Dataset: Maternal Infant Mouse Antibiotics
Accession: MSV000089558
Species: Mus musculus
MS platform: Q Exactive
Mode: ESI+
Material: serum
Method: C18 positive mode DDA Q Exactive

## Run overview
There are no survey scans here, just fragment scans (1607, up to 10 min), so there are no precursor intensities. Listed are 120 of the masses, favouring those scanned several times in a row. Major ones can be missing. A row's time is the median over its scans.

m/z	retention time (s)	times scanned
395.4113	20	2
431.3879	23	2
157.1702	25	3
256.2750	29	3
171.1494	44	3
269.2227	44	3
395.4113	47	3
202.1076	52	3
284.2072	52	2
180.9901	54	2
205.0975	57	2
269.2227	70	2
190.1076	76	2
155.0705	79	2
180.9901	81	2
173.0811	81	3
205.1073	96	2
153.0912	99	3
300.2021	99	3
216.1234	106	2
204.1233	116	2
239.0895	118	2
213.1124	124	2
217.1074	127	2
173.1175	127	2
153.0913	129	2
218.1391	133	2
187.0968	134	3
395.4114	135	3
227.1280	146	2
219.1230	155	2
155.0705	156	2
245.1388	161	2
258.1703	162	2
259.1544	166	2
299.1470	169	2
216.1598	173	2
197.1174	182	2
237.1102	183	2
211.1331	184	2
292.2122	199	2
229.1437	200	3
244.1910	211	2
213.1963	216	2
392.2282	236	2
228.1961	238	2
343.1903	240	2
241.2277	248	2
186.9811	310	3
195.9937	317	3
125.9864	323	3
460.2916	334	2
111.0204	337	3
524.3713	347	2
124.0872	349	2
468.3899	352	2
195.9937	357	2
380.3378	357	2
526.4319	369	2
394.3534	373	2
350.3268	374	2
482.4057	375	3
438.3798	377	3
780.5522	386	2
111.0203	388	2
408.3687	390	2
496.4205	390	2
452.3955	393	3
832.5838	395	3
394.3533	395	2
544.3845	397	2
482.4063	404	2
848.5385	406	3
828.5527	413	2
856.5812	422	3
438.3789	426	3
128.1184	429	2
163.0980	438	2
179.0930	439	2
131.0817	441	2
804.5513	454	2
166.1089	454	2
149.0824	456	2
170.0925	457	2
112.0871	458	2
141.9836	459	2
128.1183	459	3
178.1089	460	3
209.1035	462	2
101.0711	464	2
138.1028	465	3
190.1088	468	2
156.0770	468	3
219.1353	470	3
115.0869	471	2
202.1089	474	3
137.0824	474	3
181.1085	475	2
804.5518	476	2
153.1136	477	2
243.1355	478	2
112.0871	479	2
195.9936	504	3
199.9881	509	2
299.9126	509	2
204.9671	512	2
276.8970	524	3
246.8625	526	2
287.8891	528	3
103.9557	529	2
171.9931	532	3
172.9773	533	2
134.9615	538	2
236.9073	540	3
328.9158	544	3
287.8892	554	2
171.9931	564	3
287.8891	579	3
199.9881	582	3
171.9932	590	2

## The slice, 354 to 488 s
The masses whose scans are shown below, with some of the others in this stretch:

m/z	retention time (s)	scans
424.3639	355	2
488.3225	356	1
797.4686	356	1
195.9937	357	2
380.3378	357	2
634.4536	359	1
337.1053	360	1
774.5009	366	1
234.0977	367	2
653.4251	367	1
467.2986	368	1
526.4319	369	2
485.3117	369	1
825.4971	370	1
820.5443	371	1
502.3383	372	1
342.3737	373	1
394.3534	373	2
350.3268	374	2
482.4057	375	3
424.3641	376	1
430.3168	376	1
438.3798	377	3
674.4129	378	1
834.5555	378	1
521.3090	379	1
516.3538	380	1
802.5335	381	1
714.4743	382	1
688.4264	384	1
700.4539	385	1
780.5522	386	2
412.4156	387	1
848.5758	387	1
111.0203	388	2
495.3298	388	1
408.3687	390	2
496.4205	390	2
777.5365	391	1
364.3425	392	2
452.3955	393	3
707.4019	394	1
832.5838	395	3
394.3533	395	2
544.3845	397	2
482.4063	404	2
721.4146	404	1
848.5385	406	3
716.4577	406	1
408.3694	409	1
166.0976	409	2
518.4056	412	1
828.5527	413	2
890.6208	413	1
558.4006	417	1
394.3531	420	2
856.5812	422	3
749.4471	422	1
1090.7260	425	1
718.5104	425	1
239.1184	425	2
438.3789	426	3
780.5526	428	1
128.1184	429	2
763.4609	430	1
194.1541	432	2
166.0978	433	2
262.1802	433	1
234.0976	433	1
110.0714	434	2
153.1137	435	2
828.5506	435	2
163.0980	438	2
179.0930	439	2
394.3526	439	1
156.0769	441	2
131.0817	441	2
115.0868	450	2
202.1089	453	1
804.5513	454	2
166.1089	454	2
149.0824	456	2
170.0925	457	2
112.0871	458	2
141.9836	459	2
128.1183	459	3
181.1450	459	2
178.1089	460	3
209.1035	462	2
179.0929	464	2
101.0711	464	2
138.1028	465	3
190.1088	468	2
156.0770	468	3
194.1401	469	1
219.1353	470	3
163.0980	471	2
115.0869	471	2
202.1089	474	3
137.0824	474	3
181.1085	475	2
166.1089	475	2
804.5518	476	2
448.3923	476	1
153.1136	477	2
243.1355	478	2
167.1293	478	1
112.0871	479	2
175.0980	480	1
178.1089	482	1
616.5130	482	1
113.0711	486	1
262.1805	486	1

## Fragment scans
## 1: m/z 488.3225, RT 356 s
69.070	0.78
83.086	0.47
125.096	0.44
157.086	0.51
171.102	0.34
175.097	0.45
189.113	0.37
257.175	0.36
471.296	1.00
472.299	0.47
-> Ion C25H46NO8+, likely [M+NH4]+ of C25H42O8; structure open.
Peak formulas, by exact mass:
- 69.070 C5H9+
- 83.086 C6H11+
- 125.096 C8H13O+
- 157.086 C8H13O3+
- 171.102 C9H15O3+
- 175.097 C8H15O4+
- 189.113 C9H17O4+
- 257.175 C14H25O4+
- 471.296 C25H43O8+ (loss of NH3)
Candidates for C25H42O8 [M+NH4]+, with the chance of each:
- 0.10 CC1(C)COC(=O)CCCCCCCC(=O)OCC(C)(C)COC(=O)CCCCC(=O)OC1 (in silico)
- 0.90 not listed

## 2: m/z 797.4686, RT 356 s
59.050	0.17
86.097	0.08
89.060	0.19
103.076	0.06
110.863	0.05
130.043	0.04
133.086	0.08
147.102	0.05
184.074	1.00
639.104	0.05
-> Low-mass fragments fit 147.102 C7H15O3+, 133.086 C6H13O3+, 103.076 C5H11O2+, 89.060 C4H9O2+, 86.097 C5H12N+, 59.050 C3H7O+. Commonly read as 89.060 (polyethylene glycol unit), though other structures fit.

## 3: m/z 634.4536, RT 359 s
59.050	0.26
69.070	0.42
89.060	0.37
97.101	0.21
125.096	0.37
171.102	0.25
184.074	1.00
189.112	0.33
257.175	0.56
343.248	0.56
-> Low-mass fragments fit 171.102 C9H15O3+, 125.096 C8H13O+, 97.101 C7H13+, 89.060 C4H9O2+, 69.070 C5H9+, 59.050 C3H7O+. Commonly read as 89.060 (polyethylene glycol unit), though other structures fit.

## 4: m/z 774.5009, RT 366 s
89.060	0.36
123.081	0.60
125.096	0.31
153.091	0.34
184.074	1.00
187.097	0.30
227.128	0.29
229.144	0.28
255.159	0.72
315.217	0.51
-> Low-mass fragments fit 153.091 C9H13O2+, 125.096 C8H13O+, 123.081 C8H11O+, 89.060 C4H9O2+. Commonly read as 89.060 (polyethylene glycol unit), though other structures fit.

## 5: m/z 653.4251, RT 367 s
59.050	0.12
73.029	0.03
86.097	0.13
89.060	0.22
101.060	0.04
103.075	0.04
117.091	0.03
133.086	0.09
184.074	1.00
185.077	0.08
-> Low-mass fragments fit 133.086 C6H13O3+, 89.060 C4H9O2+, 86.097 C5H12N+. Commonly read as 89.060 (polyethylene glycol unit), though other structures fit.

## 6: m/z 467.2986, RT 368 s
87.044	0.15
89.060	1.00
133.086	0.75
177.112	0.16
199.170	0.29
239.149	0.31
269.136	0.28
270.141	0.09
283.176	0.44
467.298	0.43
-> Low-mass fragments fit 133.086 C6H13O3+, 89.060 C4H9O2+, 87.044 C4H7O2+. Commonly read as 133.086 (polyethylene glycol unit), 89.060 (polyethylene glycol unit), though other structures fit. Formula candidates: C24H44NaO7+ 0.27.

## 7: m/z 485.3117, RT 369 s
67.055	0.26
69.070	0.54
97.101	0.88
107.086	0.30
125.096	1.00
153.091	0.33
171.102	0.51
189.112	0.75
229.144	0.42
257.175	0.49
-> Tentative composition C26H45O8+.
Peak formulas, by exact mass:
- 67.055 C5H7+
- 69.070 C5H9+
- 97.101 C7H13+
- 107.086 C8H11+
- 125.096 C8H13O+
- 153.091 C9H13O2+
- 171.102 C9H15O3+
- 189.112 C9H17O4+
- 229.144 C12H21O4+
- 257.175 C14H25O4+

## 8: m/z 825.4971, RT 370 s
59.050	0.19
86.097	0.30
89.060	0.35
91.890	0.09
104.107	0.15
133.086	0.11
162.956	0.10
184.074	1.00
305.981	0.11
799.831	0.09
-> Low-mass fragments fit 133.086 C6H13O3+, 104.107 C5H14NO+, 89.060 C4H9O2+, 86.097 C5H12N+, 59.050 C3H7O+. Commonly read as 89.060 (polyethylene glycol unit), though other structures fit.

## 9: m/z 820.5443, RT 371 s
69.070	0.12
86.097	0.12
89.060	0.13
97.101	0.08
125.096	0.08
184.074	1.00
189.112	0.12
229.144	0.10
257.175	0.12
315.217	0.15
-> Low-mass fragments fit 125.096 C8H13O+, 97.101 C7H13+, 89.060 C4H9O2+, 86.097 C5H12N+, 69.070 C5H9+.

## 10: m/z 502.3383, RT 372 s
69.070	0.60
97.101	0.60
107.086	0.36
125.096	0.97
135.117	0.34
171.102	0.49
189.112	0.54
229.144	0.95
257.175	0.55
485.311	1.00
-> Ion C26H48NO8+, likely [M+NH4]+ of C26H44O8; structure open.
Peak formulas, by exact mass:
- 69.070 C5H9+
- 97.101 C7H13+
- 107.086 C8H11+
- 125.096 C8H13O+
- 135.117 C10H15+
- 171.102 C9H15O3+
- 189.112 C9H17O4+
- 229.144 C12H21O4+
- 257.175 C14H25O4+
- 485.311 C26H45O8+ (loss of NH3)

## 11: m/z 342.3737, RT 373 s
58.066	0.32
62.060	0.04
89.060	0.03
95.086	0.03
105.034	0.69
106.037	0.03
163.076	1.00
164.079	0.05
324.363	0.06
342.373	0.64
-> Ion C22H48NO+, likely [M]+ of C22H48NO; structure open.

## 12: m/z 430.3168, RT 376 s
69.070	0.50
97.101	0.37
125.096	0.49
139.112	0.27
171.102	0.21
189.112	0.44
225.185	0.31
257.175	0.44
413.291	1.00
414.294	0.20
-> The ion is C23H44NO6+.
Peak formulas, by exact mass:
- 69.070 C5H9+
- 97.101 C7H13+
- 125.096 C8H13O+
- 139.112 C9H15O+
- 171.102 C9H15O3+
- 189.112 C9H17O4+
- 225.185 C14H25O2+
- 257.175 C14H25O4+ (loss of C9H19NO2)
- 413.291 C23H41O6+ (loss of NH3)

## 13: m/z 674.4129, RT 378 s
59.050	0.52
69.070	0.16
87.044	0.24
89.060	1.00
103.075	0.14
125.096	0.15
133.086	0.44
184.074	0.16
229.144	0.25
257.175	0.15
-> Low-mass fragments fit 133.086 C6H13O3+, 125.096 C8H13O+, 103.075 C5H11O2+, 89.060 C4H9O2+, 87.044 C4H7O2+, 69.070 C5H9+, 59.050 C3H7O+. Commonly read as 133.086 (polyethylene glycol unit), 89.060 (polyethylene glycol unit), though other structures fit. Formula candidates: C34H60NO12+ 0.34.

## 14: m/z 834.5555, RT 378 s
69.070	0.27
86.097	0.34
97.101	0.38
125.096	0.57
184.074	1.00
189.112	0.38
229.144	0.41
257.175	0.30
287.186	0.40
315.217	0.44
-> Low-mass fragments fit 125.096 C8H13O+, 97.101 C7H13+, 86.097 C5H12N+, 69.070 C5H9+.

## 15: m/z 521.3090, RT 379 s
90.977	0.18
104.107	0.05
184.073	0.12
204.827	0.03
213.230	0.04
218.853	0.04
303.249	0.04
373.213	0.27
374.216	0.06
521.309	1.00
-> Low-mass fragments fit 104.107 C5H14NO+. Commonly read as 104.107 (choline), though other structures fit.

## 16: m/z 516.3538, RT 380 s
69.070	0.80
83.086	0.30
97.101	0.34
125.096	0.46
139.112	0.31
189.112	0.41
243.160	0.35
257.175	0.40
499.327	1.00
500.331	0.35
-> Tentative composition C27H50NO8+.
Peak formulas, by exact mass:
- 69.070 C5H9+
- 83.086 C6H11+
- 97.101 C7H13+
- 125.096 C8H13O+
- 139.112 C9H15O+
- 189.112 C9H17O4+
- 243.160 C13H23O4+
- 257.175 C14H25O4+
- 499.327 C27H47O8+ (loss of NH3)

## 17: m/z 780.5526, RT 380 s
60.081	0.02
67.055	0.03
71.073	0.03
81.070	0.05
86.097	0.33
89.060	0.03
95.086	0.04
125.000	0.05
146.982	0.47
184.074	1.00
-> A weak lead: PC 36:5, C44H78NO8P, [M+H]+.
Peak formulas, by exact mass:
- 81.070 C6H9+
- 86.097 C5H12N+
- 125.000 C2H6O4P+
- 184.074 C5H15NO4P+

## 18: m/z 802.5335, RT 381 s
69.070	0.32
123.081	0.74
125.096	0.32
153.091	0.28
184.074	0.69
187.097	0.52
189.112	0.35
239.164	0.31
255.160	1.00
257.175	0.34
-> Appears at about the same time as scan 17, and the two masses fit one molecule, C44H78NO8P, as [M+H]+ there and [M+Na]+ here. From this scan alone: Low-mass fragments fit 153.091 C9H13O2+, 125.096 C8H13O+, 123.081 C8H11O+, 69.070 C5H9+.

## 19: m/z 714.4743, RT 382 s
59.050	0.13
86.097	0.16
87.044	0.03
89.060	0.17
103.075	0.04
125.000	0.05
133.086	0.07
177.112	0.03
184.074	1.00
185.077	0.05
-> The ion is C38H69NO9P+. Likely class: Glycerophospholipids.
Peak formulas, by exact mass:
- 59.050 C3H7O+
- 86.097 C5H12N+
- 103.075 C5H11O2+
- 125.000 C2H6O4P+
- 184.074 C5H15NO4P+

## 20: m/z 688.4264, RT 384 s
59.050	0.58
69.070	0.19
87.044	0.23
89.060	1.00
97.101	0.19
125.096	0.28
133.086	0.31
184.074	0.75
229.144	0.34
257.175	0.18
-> Low-mass fragments fit 133.086 C6H13O3+, 125.096 C8H13O+, 97.101 C7H13+, 89.060 C4H9O2+, 87.044 C4H7O2+, 69.070 C5H9+, 59.050 C3H7O+. Commonly read as 133.086 (polyethylene glycol unit), 89.060 (polyethylene glycol unit), though other structures fit.

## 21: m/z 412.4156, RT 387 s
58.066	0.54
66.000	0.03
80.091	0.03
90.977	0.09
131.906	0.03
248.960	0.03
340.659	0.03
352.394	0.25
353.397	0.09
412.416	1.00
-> Tentative composition C26H54NO2+.
Peak formulas, by exact mass:
- 58.066 C3H8N+
- 352.394 C24H50N+ (loss of C2H4O2)
- 412.416 precursor

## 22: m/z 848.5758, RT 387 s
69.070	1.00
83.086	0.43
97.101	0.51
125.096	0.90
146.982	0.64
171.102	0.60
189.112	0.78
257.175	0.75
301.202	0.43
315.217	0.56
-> Low-mass fragments fit 171.102 C9H15O3+, 125.096 C8H13O+, 97.101 C7H13+, 83.086 C6H11+, 69.070 C5H9+.

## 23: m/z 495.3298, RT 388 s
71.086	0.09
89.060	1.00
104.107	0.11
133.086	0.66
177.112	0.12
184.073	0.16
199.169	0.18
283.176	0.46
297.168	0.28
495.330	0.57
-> Tentative composition C26H48NaO7+.
Peak formulas, by exact mass:
- 71.086 C5H11+
- 199.169 C12H23O2+
- 283.176 C12H27O7+
- 297.168 C14H26NaO5+ (loss of C12H22O2)
- 495.330 precursor

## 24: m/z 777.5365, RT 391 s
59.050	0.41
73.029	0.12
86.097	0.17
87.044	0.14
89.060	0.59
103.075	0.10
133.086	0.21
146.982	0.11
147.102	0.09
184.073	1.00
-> Low-mass fragments fit 147.102 C7H15O3+, 133.086 C6H13O3+, 103.075 C5H11O2+, 89.060 C4H9O2+, 87.044 C4H7O2+, 86.097 C5H12N+, 73.029 C3H5O2+, 59.050 C3H7O+. Commonly read as 133.086 (polyethylene glycol unit), 89.060 (polyethylene glycol unit), though other structures fit.

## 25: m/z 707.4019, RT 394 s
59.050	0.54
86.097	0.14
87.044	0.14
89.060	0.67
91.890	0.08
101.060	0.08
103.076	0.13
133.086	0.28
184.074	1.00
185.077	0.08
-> Low-mass fragments fit 133.086 C6H13O3+, 103.076 C5H11O2+, 101.060 C5H9O2+, 89.060 C4H9O2+, 87.044 C4H7O2+, 86.097 C5H12N+, 59.050 C3H7O+. Commonly read as 133.086 (polyethylene glycol unit), 89.060 (polyethylene glycol unit), though other structures fit.

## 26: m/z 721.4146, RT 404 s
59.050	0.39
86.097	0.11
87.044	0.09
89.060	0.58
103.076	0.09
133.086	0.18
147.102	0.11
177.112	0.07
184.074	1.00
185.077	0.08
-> Low-mass fragments fit 147.102 C7H15O3+, 133.086 C6H13O3+, 103.076 C5H11O2+, 89.060 C4H9O2+, 87.044 C4H7O2+, 86.097 C5H12N+. Commonly read as 133.086 (polyethylene glycol unit), 89.060 (polyethylene glycol unit), though other structures fit.

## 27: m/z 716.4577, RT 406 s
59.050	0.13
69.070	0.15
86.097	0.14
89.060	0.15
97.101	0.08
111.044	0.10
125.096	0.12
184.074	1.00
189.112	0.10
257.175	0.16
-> Low-mass fragments fit 125.096 C8H13O+, 111.044 C6H7O2+, 97.101 C7H13+, 89.060 C4H9O2+, 86.097 C5H12N+, 69.070 C5H9+, 59.050 C3H7O+. Commonly read as 89.060 (polyethylene glycol unit), though other structures fit.

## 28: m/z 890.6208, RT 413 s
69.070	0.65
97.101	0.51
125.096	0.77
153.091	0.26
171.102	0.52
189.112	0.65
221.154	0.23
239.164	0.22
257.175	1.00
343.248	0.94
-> Low-mass fragments fit 171.102 C9H15O3+, 153.091 C9H13O2+, 125.096 C8H13O+, 97.101 C7H13+, 69.070 C5H9+.

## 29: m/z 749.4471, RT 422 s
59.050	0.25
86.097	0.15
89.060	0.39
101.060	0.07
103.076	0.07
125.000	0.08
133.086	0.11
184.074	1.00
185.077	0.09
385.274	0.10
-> Low-mass fragments fit 133.086 C6H13O3+, 103.076 C5H11O2+, 101.060 C5H9O2+, 89.060 C4H9O2+, 86.097 C5H12N+, 59.050 C3H7O+. Commonly read as 89.060 (polyethylene glycol unit), though other structures fit.

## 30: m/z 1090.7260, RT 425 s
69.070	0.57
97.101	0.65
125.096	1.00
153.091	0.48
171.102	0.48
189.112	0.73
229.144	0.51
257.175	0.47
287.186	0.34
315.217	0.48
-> Low-mass fragments fit 171.102 C9H15O3+, 153.091 C9H13O2+, 125.096 C8H13O+, 97.101 C7H13+, 69.070 C5H9+.

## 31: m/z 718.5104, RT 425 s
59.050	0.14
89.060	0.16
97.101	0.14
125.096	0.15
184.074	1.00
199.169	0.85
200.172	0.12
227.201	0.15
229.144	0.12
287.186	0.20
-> Low-mass fragments fit 125.096 C8H13O+, 97.101 C7H13+, 89.060 C4H9O2+, 59.050 C3H7O+. Commonly read as 89.060 (polyethylene glycol unit), though other structures fit.

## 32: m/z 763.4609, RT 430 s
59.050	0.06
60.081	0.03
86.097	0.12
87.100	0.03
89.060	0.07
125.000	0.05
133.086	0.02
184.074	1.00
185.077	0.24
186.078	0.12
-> Low-mass fragments fit 89.060 C4H9O2+, 86.097 C5H12N+, 59.050 C3H7O+.

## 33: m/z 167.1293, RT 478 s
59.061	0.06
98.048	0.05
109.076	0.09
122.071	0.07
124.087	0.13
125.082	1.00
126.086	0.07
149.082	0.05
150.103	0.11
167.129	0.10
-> The ion is C8H15N4+.
Peak formulas, by exact mass:
- 59.061 C2H7N2+ (loss of C6H8N2)
- 109.076 C6H9N2+ (loss of C2H6N2)
- 122.071 C6H8N3+ (loss of C2H7N)
- 124.087 C6H10N3+ (loss of C2H5N)
- 125.082 C5H9N4+ (loss of C3H6)
- 150.103 C8H12N3+ (loss of NH3)
- 167.129 precursor

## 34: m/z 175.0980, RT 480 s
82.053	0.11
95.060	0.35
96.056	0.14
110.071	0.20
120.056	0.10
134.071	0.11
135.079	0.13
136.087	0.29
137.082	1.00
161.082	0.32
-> The ion is C9H11N4+.
Peak formulas, by exact mass:
- 95.060 C5H7N2+ (loss of C4H4N2)
- 96.056 C4H6N3+ (loss of C5H5N)
- 110.071 C5H8N3+ (loss of C4H3N)
- 120.056 C6H6N3+ (loss of C3H5N)
- 134.071 C7H8N3+ (loss of C2H3N)
- 135.079 C7H9N3+•
- 136.087 C7H10N3+ (loss of C2HN)
- 137.082 C6H9N4+ (loss of C3H2)
- 161.082 C8H9N4+ (loss of CH2)

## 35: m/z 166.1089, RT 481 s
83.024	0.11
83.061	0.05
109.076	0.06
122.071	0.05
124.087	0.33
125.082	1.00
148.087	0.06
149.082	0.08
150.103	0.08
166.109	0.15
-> The ion is C7H12N5+.
Peak formulas, by exact mass:
- 83.061 C4H7N2+ (loss of C3H5N3)
- 109.076 C6H9N2+ (loss of CH3N3)
- 122.071 C6H8N3+ (loss of CH4N2)
- 124.087 C6H10N3+ (loss of CH2N2)
- 125.082 C5H9N4+ (loss of C2H3N)
- 149.082 C7H9N4+ (loss of NH3)
- 166.109 precursor

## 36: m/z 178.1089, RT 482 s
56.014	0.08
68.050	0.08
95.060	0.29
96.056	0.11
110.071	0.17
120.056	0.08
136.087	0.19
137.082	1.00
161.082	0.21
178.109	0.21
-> The ion is C8H12N5+.
Peak formulas, by exact mass:
- 68.050 C4H6N+ (loss of C4H6N4)
- 95.060 C5H7N2+ (loss of C3H5N3)
- 96.056 C4H6N3+ (loss of C4H6N2)
- 110.071 C5H8N3+ (loss of C3H4N2)
- 120.056 C6H6N3+ (loss of C2H6N2)
- 136.087 C7H10N3+ (loss of CH2N2)
- 137.082 C6H9N4+ (loss of C2H3N)
- 161.082 C8H9N4+ (loss of NH3)
- 178.109 precursor

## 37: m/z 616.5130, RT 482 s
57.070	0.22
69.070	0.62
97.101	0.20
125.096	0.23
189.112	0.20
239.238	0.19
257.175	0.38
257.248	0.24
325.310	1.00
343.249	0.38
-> Ion C35H70NO7+, likely [M+NH4]+ of C35H66O7; structure open. Likely class: Fatty Acyls.
Peak formulas, by exact mass:
- 57.070 C4H9+
- 69.070 C5H9+
- 97.101 C7H13+
- 125.096 C8H13O+
- 189.112 C9H17O4+
- 239.238 C16H31O+
- 257.175 C14H25O4+
- 257.248 C16H33O2+
- 325.310 C21H41O2+
- 343.249 C19H35O5+
Candidates for C35H66O7 [M+NH4]+, with the chance of each:
- 0.14 CCCCCCCCCCCCCCCC(=O)OCC(C)(C)COC(=O)CCCCCCCC(=O)OCC(C)(C)CO (in silico)
- 0.86 not listed

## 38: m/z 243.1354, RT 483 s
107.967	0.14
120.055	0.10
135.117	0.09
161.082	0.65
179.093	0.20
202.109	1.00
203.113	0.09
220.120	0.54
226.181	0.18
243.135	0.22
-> The ion is C12H15N6+. Another ion of the same compound would help confirm this.
Peak formulas, by exact mass:
- 120.055 C6H6N3+ (loss of C6H9N3)
- 161.082 C8H9N4+ (loss of C4H6N2)
- 202.109 C10H12N5+ (loss of C2H3N)
- 243.135 precursor

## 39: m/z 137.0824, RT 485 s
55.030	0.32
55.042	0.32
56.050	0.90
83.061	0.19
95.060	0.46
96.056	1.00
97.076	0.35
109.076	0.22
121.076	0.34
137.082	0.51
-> The ion is C6H9N4+.
Peak formulas, by exact mass:
- 55.030 C2H3N2+ (loss of C4H6N2)
- 56.050 C3H6N+ (loss of C3H3N3)
- 83.061 C4H7N2+ (loss of C2H2N2)
- 95.060 C5H7N2+ (loss of CH2N2)
- 96.056 C4H6N3+ (loss of C2H3N)
- 97.076 C5H9N2+ (loss of CN2)
- 137.082 precursor

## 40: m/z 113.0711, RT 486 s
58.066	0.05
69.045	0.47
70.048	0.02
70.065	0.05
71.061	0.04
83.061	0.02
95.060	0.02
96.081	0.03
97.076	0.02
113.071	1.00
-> The ion is C5H9N2O+.
Peak formulas, by exact mass:
- 58.066 C3H8N+ (loss of C2HNO)
- 69.045 C3H5N2+ (loss of C2H4O)
- 70.065 C4H8N+ (loss of HNCO)
- 71.061 C3H7N2+ (loss of C2H2O)
- 83.061 C4H7N2+ (loss of CH2O)
- 95.060 C5H7N2+ (loss of H2O)
- 113.071 precursor

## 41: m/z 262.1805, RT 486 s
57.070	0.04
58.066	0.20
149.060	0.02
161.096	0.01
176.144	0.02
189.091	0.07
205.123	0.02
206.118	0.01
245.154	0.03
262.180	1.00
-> The ion is C16H24NO2+.
Peak formulas, by exact mass:
- 57.070 C4H9+
- 58.066 C3H8N+
- 149.060 C9H9O2+ (loss of C7H15N)
- 161.096 C11H13O+ (loss of C5H11NO)
- 176.144 C12H18N+ (loss of C4H6O2)
- 189.091 C12H13O2+ (loss of C4H11N)
- 205.123 C13H17O2+ (loss of C3H7N)
- 206.118 C12H16NO2+ (loss of C4H8)
- 245.154 C16H21O2+ (loss of NH3)
- 262.180 precursor

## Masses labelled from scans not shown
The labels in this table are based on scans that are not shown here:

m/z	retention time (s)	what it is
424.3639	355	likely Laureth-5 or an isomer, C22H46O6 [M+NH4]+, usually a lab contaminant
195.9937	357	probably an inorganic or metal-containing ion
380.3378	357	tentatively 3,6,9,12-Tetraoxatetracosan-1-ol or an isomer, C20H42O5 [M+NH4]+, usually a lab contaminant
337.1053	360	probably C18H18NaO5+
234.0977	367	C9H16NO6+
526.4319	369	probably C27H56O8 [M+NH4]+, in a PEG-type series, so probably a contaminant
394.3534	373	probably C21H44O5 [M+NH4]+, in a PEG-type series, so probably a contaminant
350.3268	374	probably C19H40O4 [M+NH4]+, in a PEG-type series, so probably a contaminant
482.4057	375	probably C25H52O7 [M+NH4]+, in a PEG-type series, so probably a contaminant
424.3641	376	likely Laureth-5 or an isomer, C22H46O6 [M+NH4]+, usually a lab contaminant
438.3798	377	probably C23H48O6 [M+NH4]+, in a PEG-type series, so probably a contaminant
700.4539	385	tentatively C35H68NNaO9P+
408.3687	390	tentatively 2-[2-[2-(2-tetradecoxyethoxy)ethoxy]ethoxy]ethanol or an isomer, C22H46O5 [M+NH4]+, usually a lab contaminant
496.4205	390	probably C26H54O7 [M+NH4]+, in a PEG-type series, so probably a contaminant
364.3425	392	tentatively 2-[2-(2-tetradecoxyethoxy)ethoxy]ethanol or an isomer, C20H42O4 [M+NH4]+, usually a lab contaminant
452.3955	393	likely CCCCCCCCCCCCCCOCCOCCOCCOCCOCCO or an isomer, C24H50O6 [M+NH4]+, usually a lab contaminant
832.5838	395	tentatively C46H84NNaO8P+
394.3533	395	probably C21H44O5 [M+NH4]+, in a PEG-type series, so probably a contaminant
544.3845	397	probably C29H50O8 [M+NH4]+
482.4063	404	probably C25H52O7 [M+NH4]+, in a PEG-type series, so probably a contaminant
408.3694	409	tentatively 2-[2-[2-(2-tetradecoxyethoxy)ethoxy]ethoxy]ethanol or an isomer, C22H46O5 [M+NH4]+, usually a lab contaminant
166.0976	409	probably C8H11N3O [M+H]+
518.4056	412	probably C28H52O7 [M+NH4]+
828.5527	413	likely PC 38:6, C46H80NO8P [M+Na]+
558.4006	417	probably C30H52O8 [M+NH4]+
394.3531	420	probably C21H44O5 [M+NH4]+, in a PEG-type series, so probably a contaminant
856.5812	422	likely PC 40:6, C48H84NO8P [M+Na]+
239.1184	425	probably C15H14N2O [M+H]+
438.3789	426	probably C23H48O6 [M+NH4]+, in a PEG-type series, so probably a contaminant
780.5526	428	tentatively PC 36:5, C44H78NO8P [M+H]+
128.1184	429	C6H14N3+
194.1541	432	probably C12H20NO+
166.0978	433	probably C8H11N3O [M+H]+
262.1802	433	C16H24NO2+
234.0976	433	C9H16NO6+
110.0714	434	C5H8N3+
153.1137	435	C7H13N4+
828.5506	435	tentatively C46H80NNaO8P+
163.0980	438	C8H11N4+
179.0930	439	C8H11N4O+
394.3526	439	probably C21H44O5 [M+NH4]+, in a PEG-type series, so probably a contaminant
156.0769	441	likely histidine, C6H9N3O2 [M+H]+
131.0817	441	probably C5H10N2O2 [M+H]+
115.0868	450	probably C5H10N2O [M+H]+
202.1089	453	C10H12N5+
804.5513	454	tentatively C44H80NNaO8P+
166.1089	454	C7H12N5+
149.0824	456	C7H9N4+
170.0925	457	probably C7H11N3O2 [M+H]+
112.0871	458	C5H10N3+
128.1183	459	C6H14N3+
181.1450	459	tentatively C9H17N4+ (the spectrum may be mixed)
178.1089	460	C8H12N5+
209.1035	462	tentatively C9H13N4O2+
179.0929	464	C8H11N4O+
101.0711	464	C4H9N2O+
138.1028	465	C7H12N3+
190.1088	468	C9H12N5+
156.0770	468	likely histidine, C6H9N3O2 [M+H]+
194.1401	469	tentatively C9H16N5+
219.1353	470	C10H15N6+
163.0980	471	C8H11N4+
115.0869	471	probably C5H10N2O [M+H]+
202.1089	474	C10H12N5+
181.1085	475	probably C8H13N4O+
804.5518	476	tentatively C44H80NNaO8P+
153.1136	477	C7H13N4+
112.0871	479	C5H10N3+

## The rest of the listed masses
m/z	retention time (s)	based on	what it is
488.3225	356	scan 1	probably C25H42O8 [M+NH4]+
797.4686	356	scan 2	unknown
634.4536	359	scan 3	unknown
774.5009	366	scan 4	unknown
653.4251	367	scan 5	unknown
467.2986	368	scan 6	unknown
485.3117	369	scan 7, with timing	probably [M+H]+ of the molecule that gives 502.3383 (C26H44O8)
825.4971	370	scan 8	unknown
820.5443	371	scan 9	unknown
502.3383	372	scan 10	probably C26H44O8 [M+NH4]+
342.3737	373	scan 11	probably C22H48NO [M]+
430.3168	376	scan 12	C23H44NO6+
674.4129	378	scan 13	unknown
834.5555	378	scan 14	unknown
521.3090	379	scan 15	unknown
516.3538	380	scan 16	tentatively C27H50NO8+
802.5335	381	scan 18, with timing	probably [M+Na]+ of the molecule that gives 780.5522 (tentatively PC 36:5)
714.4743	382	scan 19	C38H69NO9P+
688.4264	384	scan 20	unknown
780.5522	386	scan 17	tentatively PC 36:5, C44H78NO8P [M+H]+
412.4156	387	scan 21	tentatively C26H54NO2+
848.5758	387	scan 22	unknown
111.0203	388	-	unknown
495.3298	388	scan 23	tentatively C26H48NaO7+
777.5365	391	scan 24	unknown
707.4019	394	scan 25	unknown
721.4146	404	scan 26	unknown
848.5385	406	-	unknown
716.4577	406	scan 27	unknown
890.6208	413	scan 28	unknown
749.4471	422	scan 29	unknown
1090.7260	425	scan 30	unknown
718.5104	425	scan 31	unknown
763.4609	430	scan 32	unknown
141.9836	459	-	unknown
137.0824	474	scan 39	C6H9N4+
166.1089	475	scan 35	C7H12N5+
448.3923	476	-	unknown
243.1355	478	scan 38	probably C12H15N6+
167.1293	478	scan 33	C8H15N4+
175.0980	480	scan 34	C9H11N4+
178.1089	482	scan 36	C8H12N5+
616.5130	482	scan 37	probably C35H66O7 [M+NH4]+
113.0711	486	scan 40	C5H9N2O+
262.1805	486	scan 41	C16H24NO2+

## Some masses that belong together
- At 372 s, 2 masses probably come from one molecule, C26H44O8: 502.3383 [M+NH4]+ and 485.3117 [M+H]+.
- At 386 s, 2 masses probably come from one molecule, tentatively PC 36:5 (C44H78NO8P): 780.5522 [M+H]+ and 802.5335 [M+Na]+.